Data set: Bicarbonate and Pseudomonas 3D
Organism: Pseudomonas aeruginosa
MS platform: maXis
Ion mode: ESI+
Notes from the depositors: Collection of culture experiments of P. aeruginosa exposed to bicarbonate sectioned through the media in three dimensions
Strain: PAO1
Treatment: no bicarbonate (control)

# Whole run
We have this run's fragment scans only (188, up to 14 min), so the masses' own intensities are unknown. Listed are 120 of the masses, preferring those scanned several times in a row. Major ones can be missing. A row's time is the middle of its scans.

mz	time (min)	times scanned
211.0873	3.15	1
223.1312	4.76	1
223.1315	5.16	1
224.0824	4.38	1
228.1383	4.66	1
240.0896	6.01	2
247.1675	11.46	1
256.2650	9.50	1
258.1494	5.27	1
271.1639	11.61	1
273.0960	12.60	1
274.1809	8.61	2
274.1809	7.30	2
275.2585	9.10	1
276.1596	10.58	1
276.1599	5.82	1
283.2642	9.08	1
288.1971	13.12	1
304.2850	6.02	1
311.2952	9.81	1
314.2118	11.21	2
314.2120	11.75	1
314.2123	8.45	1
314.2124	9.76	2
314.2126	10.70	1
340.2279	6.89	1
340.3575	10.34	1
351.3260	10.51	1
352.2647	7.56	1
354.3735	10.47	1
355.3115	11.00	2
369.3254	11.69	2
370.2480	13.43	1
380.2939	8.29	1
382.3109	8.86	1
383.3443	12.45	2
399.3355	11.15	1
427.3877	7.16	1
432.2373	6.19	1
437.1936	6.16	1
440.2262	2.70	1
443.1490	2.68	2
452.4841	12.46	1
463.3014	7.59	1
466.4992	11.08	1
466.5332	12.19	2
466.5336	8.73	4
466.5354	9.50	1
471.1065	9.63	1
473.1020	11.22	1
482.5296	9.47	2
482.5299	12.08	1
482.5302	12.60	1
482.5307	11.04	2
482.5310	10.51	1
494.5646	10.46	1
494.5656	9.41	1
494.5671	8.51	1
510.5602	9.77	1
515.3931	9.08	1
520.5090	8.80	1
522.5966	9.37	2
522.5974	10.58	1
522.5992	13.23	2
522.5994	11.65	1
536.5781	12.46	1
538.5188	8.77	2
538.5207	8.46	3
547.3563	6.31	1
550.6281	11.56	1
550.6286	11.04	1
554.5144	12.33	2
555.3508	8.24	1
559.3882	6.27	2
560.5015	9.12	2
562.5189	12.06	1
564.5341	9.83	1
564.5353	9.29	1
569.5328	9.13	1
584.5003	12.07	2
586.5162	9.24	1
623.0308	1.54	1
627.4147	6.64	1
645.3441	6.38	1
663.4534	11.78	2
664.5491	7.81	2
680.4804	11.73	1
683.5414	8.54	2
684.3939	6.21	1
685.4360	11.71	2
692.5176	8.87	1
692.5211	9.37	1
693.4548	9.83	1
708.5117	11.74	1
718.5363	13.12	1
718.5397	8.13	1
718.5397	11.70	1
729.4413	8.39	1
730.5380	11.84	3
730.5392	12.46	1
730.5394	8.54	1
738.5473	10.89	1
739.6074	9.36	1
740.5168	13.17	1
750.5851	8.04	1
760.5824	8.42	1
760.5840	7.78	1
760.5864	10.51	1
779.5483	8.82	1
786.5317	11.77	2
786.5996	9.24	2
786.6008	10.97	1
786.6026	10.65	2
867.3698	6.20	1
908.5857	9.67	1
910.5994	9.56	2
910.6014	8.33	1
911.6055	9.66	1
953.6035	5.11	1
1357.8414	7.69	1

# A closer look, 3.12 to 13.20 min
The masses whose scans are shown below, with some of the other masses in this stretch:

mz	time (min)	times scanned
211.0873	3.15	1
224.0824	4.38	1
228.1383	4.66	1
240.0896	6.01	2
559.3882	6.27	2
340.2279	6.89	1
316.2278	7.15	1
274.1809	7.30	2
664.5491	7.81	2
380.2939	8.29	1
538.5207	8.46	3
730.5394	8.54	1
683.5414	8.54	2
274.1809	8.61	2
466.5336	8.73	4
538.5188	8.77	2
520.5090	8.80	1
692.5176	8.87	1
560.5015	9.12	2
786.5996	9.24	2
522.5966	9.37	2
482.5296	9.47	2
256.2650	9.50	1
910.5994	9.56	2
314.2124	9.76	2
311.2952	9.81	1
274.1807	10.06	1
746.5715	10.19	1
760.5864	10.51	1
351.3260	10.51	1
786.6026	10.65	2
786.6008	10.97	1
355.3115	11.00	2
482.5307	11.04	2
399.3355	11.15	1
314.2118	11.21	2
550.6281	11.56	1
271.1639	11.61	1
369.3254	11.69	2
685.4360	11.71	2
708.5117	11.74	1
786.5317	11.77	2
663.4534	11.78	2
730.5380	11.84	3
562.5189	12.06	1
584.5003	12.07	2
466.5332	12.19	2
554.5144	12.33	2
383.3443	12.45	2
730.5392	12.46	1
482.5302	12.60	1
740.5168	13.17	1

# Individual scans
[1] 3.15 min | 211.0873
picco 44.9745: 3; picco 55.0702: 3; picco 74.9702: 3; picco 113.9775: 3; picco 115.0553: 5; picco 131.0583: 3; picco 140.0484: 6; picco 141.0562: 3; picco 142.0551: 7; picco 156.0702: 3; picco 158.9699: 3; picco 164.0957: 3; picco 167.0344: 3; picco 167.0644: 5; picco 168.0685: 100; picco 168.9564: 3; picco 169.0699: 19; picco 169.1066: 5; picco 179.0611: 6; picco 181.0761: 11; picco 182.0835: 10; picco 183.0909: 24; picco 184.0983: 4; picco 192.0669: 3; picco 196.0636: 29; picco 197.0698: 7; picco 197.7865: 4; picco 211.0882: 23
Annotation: Formula C13H10N2O, ion [M+H]+. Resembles Pyocyanin (Cn1c2cccc(=O)c-2nc2ccccc21) but not peak for peak; possibly an isomer. (Diazanaphthalenes).
Fragment ions:
168.0685 C11H8N2+•
179.0611 C12H7N2+ (CH4O lost)
181.0761 C12H9N2+ (CH2O lost)
182.0835 C12H10N2+•
183.0909 C12H11N2+ (CO lost)
196.0636 C12H8N2O+•
211.0882 precursor

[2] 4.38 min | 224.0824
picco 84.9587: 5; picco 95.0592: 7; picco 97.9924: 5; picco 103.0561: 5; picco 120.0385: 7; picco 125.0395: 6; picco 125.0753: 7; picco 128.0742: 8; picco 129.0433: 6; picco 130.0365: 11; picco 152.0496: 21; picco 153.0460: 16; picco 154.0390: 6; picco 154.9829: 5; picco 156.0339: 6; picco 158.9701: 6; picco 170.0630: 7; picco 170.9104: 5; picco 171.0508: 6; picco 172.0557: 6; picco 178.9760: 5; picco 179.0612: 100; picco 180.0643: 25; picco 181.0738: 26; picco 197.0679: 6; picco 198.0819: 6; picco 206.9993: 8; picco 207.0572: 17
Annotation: Likely formula C13H9N3O ([M+H]+, ion C13H10N3O+).
Chance of each structure for C13H9N3O [M+H]+:
phenazine-1-carboxamide, NC(=O)c1cccc2nc3ccccc3nc12 0.43
other 0.57
Fragment ions:
129.0433 C8H5N2+ (C5H5NO lost)
152.0496 C11H6N+ (C2H4N2O lost)
179.0612 C12H7N2+ (CH3NO lost)

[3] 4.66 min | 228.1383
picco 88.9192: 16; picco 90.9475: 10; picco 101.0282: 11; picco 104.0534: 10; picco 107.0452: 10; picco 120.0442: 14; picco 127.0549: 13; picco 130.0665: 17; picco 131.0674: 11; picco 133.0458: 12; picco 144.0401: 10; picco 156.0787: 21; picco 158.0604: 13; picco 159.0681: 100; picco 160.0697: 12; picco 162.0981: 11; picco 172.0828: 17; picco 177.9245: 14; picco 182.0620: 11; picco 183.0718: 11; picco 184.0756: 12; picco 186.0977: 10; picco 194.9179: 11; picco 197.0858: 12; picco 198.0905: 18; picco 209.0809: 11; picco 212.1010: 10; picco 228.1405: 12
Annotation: Likely formula C15H17NO ([M+H]+, ion C15H18NO+). Some main peaks are unassigned, so the spectrum may be mixed.

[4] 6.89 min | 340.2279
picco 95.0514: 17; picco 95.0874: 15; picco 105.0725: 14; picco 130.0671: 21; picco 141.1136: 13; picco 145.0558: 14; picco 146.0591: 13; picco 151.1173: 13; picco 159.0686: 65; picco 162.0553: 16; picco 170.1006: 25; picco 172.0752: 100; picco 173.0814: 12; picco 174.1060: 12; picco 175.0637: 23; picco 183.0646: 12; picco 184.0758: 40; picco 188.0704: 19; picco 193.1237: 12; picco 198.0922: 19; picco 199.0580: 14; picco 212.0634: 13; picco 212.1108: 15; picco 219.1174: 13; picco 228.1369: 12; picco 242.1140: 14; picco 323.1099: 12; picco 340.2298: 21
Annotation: Tentative formulas, best first: C22H30NO2+, score 0.77. If right, neutral C22H29NO2, [M+H]+. Assuming C22H30NO2+: assigned ions: 228.1369 C15H18NO+, 198.0922 C13H12NO+, 188.0704 C11H10NO2+, 184.0758 C12H10NO+, 172.0752 C11H10NO+, 162.0553 C9H8NO2+, 146.0591 C9H8NO+.

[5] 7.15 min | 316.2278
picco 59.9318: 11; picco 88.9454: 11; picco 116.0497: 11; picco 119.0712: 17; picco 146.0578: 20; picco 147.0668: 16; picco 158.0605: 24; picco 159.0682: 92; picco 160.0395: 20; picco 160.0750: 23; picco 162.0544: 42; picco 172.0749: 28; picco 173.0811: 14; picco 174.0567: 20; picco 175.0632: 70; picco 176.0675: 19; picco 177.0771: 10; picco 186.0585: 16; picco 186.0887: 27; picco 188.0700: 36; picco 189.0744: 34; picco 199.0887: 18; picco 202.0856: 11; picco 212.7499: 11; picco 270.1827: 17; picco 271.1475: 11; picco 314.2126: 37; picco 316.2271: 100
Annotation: Composition C20H30NO2+; not identified further.
Chance of each structure for C20H29NO2 [M+H]+:
1-hydroxy-2-undecylquinolin-4-one, CCCCCCCCCCCc1cc(=O)c2ccccc2n1O 0.15
other 0.85
Fragment ions:
116.0497 C8H6N+
147.0668 C9H9NO+•
158.0605 C10H8NO+
159.0682 C10H9NO+•
160.0395 C9H6NO2+
160.0750 C10H10NO+
162.0544 C9H8NO2+
172.0749 C11H10NO+
175.0632 C10H9NO2+•
177.0771 C10H11NO2+•
188.0700 C11H10NO2+
202.0856 C12H12NO2+
270.1827 C18H24NO+ (C2H6O lost)
316.2271 precursor

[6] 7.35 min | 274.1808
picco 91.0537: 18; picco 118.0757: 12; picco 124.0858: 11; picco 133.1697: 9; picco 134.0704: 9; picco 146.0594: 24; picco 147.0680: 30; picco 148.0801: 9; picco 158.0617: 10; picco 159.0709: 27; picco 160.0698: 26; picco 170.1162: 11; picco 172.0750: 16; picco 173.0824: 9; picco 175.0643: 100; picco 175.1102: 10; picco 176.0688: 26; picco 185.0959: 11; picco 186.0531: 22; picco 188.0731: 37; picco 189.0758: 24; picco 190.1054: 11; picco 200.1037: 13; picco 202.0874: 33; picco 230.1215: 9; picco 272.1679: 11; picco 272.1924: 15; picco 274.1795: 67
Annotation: Likely formula C17H23NO2 ([M+H]+, ion C17H24NO2+).

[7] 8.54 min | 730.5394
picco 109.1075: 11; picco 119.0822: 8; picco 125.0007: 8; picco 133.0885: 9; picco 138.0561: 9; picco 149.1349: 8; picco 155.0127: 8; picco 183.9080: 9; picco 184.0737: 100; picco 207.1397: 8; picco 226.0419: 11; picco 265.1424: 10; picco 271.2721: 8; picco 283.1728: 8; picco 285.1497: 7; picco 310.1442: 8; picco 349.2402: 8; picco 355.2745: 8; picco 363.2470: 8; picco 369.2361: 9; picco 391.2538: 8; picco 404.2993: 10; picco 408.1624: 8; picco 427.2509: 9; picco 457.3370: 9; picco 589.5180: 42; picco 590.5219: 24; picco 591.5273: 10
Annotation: Tentative composition C40H77NO8P+. Class: Glycerophospholipids.
Fragment ions:
125.0007 C2H6O4P+
184.0737 C5H15NO4P+
265.1424 C15H21O4+
285.1497 C18H21O3+
310.1442 C19H20NO3+
589.5180 C38H69O4+
590.5219 C34H73NO4P+

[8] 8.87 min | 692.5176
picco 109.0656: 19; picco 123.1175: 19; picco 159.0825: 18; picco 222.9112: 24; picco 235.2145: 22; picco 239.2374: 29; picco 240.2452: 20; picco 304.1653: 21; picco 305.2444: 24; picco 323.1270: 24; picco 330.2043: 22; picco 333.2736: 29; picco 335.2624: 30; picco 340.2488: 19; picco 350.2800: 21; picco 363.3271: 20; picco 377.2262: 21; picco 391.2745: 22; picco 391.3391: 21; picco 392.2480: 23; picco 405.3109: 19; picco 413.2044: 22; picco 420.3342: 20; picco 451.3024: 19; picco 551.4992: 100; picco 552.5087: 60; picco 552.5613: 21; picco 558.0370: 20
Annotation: Tentative composition C37H75NO8P+. A better scan would help confirm this.
Fragment ions:
109.0656 C7H9O+
123.1175 C9H15+
239.2374 C16H31O+
304.1653 C14H27NO4P+
335.2624 C24H33N+•
340.2488 C19H34NO4+
350.2800 C18H41NO3P+
363.3271 C24H43O2+
391.3391 C22H47O5+
405.3109 C22H46O4P+
551.4992 C35H67O4+

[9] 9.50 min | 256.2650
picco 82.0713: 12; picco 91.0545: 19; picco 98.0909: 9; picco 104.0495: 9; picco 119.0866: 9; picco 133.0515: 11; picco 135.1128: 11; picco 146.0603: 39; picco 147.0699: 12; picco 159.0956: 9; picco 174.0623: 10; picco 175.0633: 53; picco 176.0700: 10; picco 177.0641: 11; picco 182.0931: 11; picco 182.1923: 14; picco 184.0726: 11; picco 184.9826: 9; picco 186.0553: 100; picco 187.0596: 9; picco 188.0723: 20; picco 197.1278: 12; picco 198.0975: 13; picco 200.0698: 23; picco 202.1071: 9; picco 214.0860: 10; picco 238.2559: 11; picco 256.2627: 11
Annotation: Tentative composition C16H34NO+. May be an in-source fragment. Some main peaks are unassigned, so the spectrum may be mixed.

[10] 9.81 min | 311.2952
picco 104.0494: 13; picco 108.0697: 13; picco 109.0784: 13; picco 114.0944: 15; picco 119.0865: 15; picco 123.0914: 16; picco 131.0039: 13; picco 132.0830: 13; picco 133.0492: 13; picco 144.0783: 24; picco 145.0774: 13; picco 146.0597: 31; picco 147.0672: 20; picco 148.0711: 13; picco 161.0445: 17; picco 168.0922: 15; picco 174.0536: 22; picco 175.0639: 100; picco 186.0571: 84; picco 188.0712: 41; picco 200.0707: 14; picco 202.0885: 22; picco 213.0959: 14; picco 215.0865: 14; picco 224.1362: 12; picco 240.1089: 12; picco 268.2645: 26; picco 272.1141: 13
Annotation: Tentative composition C20H39O2+. Some main peaks are unassigned, so the spectrum may be mixed.

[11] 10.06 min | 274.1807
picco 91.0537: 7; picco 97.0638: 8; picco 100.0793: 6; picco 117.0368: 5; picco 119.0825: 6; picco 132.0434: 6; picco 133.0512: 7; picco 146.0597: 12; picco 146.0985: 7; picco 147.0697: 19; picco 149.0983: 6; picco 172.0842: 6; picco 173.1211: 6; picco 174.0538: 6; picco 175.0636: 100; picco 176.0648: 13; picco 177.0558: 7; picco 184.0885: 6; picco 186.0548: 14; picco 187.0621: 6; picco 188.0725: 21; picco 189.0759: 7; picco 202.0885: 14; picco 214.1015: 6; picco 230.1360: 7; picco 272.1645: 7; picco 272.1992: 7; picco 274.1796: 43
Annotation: Likely formula C17H23NO2 ([M+H]+, ion C17H24NO2+).
Fragment ions:
91.0537 C7H7+
97.0638 C6H9O+
132.0434 C8H6NO+
146.0597 C9H8NO+
174.0538 C10H8NO2+
175.0636 C10H9NO2+•
274.1796 precursor

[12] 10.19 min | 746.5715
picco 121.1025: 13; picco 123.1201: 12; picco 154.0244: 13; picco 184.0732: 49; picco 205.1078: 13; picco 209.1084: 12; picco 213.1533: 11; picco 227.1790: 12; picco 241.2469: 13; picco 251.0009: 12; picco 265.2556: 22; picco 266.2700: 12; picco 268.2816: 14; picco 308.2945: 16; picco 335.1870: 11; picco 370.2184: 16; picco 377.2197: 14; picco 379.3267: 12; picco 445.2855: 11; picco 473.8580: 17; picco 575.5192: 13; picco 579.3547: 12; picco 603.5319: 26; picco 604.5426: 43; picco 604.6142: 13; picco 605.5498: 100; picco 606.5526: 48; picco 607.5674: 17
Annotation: Composition C41H81NO8P+; not identified further. Class: Glycerophospholipids.
Fragment ions:
184.0732 C5H15NO4P+
205.1078 C9H17O5+
227.1790 C17H23+
308.2945 C20H38NO+
377.2197 C21H31NO5+•
603.5319 C39H71O4+
604.5426 C35H75NO4P+
605.5498 C39H73O4+
607.5674 C39H75O4+

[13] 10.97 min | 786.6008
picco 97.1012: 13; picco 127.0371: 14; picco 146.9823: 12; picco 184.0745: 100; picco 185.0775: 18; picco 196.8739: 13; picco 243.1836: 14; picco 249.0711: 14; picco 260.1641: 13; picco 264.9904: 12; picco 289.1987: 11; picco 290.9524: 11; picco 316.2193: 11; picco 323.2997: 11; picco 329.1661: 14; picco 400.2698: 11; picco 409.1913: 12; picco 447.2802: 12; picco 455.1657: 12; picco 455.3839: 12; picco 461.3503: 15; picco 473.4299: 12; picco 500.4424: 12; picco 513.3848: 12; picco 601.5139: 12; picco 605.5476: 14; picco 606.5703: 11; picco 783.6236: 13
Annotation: Tentative composition C44H85NO8P+. Class: Glycerophospholipids.
Fragment ions:
97.1012 C7H13+
260.1641 C16H22NO2+
289.1987 C15H29O5+
461.3503 C28H47NO4+•
601.5139 C39H69O4+
605.5476 C39H73O4+

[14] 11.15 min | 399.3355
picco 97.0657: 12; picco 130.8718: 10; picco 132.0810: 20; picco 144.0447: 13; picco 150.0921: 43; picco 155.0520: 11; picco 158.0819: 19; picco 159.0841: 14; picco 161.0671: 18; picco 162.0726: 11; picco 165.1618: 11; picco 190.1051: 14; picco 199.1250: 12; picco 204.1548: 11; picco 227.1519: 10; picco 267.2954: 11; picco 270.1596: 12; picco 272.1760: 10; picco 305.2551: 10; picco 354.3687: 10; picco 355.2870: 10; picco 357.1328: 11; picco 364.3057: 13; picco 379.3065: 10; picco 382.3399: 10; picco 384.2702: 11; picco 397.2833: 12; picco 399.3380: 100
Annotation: By mass alone: 150.0921 C9H12NO+, 132.0810 C9H10N+, 97.0657 C6H9O+.

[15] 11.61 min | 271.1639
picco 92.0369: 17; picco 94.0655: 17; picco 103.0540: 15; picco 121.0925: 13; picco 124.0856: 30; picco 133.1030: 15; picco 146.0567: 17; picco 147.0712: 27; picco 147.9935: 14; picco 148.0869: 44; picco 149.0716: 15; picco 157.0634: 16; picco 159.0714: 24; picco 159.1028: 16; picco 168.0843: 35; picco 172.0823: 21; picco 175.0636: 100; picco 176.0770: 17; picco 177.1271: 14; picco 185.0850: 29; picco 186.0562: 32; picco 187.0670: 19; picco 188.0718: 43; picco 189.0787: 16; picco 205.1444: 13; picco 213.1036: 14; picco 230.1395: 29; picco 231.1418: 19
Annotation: By mass alone: 94.0655 C6H8N+.

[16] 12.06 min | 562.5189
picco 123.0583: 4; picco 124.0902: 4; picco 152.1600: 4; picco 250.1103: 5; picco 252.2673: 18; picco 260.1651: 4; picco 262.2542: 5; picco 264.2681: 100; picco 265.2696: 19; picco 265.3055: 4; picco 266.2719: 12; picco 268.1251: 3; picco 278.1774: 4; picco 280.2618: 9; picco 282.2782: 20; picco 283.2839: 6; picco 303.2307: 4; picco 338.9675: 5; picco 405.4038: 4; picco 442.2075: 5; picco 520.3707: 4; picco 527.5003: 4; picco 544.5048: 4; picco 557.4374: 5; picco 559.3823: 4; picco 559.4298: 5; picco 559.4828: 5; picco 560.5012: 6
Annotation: Level 3: Cer 18:1;O2/18:2 | C36H67NO3 | [M+H]+.
Fragment ions:
252.2673 C17H34N+
262.2542 C18H32N+
264.2681 C18H34N+
280.2618 C18H34NO+
282.2782 C18H36NO+
544.5048 C36H66NO2+ (H2O lost)

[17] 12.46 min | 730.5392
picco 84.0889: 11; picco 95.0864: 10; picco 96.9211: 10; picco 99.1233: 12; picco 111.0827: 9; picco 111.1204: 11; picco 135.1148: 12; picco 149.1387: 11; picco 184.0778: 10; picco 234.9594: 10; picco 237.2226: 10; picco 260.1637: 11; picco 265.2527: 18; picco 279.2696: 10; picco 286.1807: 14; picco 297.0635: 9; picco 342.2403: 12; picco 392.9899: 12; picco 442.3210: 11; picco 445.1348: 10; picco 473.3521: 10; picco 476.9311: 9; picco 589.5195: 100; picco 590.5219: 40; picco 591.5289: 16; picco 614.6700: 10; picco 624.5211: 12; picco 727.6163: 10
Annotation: Composition C40H77NO8P+; not identified further. Class: Glycerophospholipids.
Fragment ions:
95.0864 C7H11+
237.2226 C16H29O+
260.1637 C16H22NO2+
265.2527 C18H33O+
279.2696 C19H35O+
286.1807 C18H24NO2+
589.5195 C38H69O4+

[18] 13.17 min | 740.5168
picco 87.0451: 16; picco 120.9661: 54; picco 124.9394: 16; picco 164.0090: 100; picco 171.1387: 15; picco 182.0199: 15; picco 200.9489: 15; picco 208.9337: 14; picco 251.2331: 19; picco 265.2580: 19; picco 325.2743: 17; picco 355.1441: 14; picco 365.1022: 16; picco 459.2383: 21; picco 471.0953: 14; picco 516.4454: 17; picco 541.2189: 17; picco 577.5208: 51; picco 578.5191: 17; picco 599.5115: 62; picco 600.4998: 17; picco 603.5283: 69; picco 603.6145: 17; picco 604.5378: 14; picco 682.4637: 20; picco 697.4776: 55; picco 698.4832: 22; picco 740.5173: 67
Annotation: Tentatively the lipid PE 34:1 (C39H76NO8P, [M+Na]+). A better scan would help confirm this.
Fragment ions:
87.0451 C4H7O2+
164.0090 C2H8NNaO4P+
171.1387 C10H19O2+
251.2331 C15H32NaO+
325.2743 C20H37O3+
577.5208 C37H69O4+
603.5283 C37H72NaO4+
697.4776 C37H71NaO8P+ (C2H5N lost)
740.5173 precursor

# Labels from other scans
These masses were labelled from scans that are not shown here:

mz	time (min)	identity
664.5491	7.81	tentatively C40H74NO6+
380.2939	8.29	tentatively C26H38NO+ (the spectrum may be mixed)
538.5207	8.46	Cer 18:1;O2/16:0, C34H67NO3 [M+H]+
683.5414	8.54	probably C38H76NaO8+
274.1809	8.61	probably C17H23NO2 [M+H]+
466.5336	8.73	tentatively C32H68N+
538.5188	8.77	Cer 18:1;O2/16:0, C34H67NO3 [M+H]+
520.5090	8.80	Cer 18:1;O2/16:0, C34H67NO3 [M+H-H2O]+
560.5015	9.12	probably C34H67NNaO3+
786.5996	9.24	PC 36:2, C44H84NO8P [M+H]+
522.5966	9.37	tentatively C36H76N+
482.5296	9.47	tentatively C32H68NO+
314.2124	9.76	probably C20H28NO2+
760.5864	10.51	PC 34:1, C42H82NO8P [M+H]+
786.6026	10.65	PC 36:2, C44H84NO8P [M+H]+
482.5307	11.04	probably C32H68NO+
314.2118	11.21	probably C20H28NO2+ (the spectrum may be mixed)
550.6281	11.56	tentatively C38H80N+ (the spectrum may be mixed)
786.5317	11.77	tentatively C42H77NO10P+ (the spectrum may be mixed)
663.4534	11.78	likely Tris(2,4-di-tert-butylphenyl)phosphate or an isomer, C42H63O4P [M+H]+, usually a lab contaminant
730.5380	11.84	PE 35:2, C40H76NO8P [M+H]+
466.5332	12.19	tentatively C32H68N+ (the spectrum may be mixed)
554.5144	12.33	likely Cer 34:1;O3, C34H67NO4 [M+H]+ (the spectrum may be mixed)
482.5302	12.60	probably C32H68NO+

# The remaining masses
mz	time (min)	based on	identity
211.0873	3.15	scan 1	tentatively Pyocyanin or an isomer, C13H10N2O [M+H]+
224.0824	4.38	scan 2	probably C13H9N3O [M+H]+
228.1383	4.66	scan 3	probably C15H17NO [M+H]+ (the spectrum may be mixed)
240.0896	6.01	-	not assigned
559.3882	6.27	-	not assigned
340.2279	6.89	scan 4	not assigned
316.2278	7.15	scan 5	C20H30NO2+
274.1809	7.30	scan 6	probably C17H23NO2 [M+H]+
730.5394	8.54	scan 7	tentatively C40H77NO8P+
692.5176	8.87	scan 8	tentatively C37H75NO8P+
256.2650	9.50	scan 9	tentatively C16H34NO+ (the spectrum may be mixed)
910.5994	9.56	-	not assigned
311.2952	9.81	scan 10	tentatively C20H39O2+ (the spectrum may be mixed)
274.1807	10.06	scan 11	probably C17H23NO2 [M+H]+
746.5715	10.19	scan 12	C41H81NO8P+
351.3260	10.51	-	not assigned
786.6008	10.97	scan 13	tentatively C44H85NO8P+
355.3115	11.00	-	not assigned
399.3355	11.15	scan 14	not assigned
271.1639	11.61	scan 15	not assigned
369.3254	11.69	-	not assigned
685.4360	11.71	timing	probably [M+Na]+ of the molecule that gives 663.4534 (likely Tris(2,4-di-tert-butylphenyl)phosphate or an isomer), usually a lab contaminant
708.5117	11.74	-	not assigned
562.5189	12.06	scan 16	Cer 18:1;O2/18:2, C36H67NO3 [M+H]+
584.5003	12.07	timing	probably [M+Na]+ of the molecule that gives 562.5189 (Cer 18:1;O2/18:2)
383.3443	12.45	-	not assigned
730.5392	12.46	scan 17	C40H77NO8P+
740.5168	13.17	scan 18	tentatively PE 34:1, C39H76NO8P [M+Na]+

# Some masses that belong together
- At 11.78 min, 2 masses probably come from one molecule, likely Tris(2,4-di-tert-butylphenyl)phosphate or an isomer (C42H63O4P), usually a lab contaminant: 663.4534 [M+H]+ and 685.4360 [M+Na]+.
- At 12.06 min, 2 masses probably come from one molecule, Cer 18:1;O2/18:2 (C36H67NO3): 562.5189 [M+H]+ and 584.5003 [M+Na]+.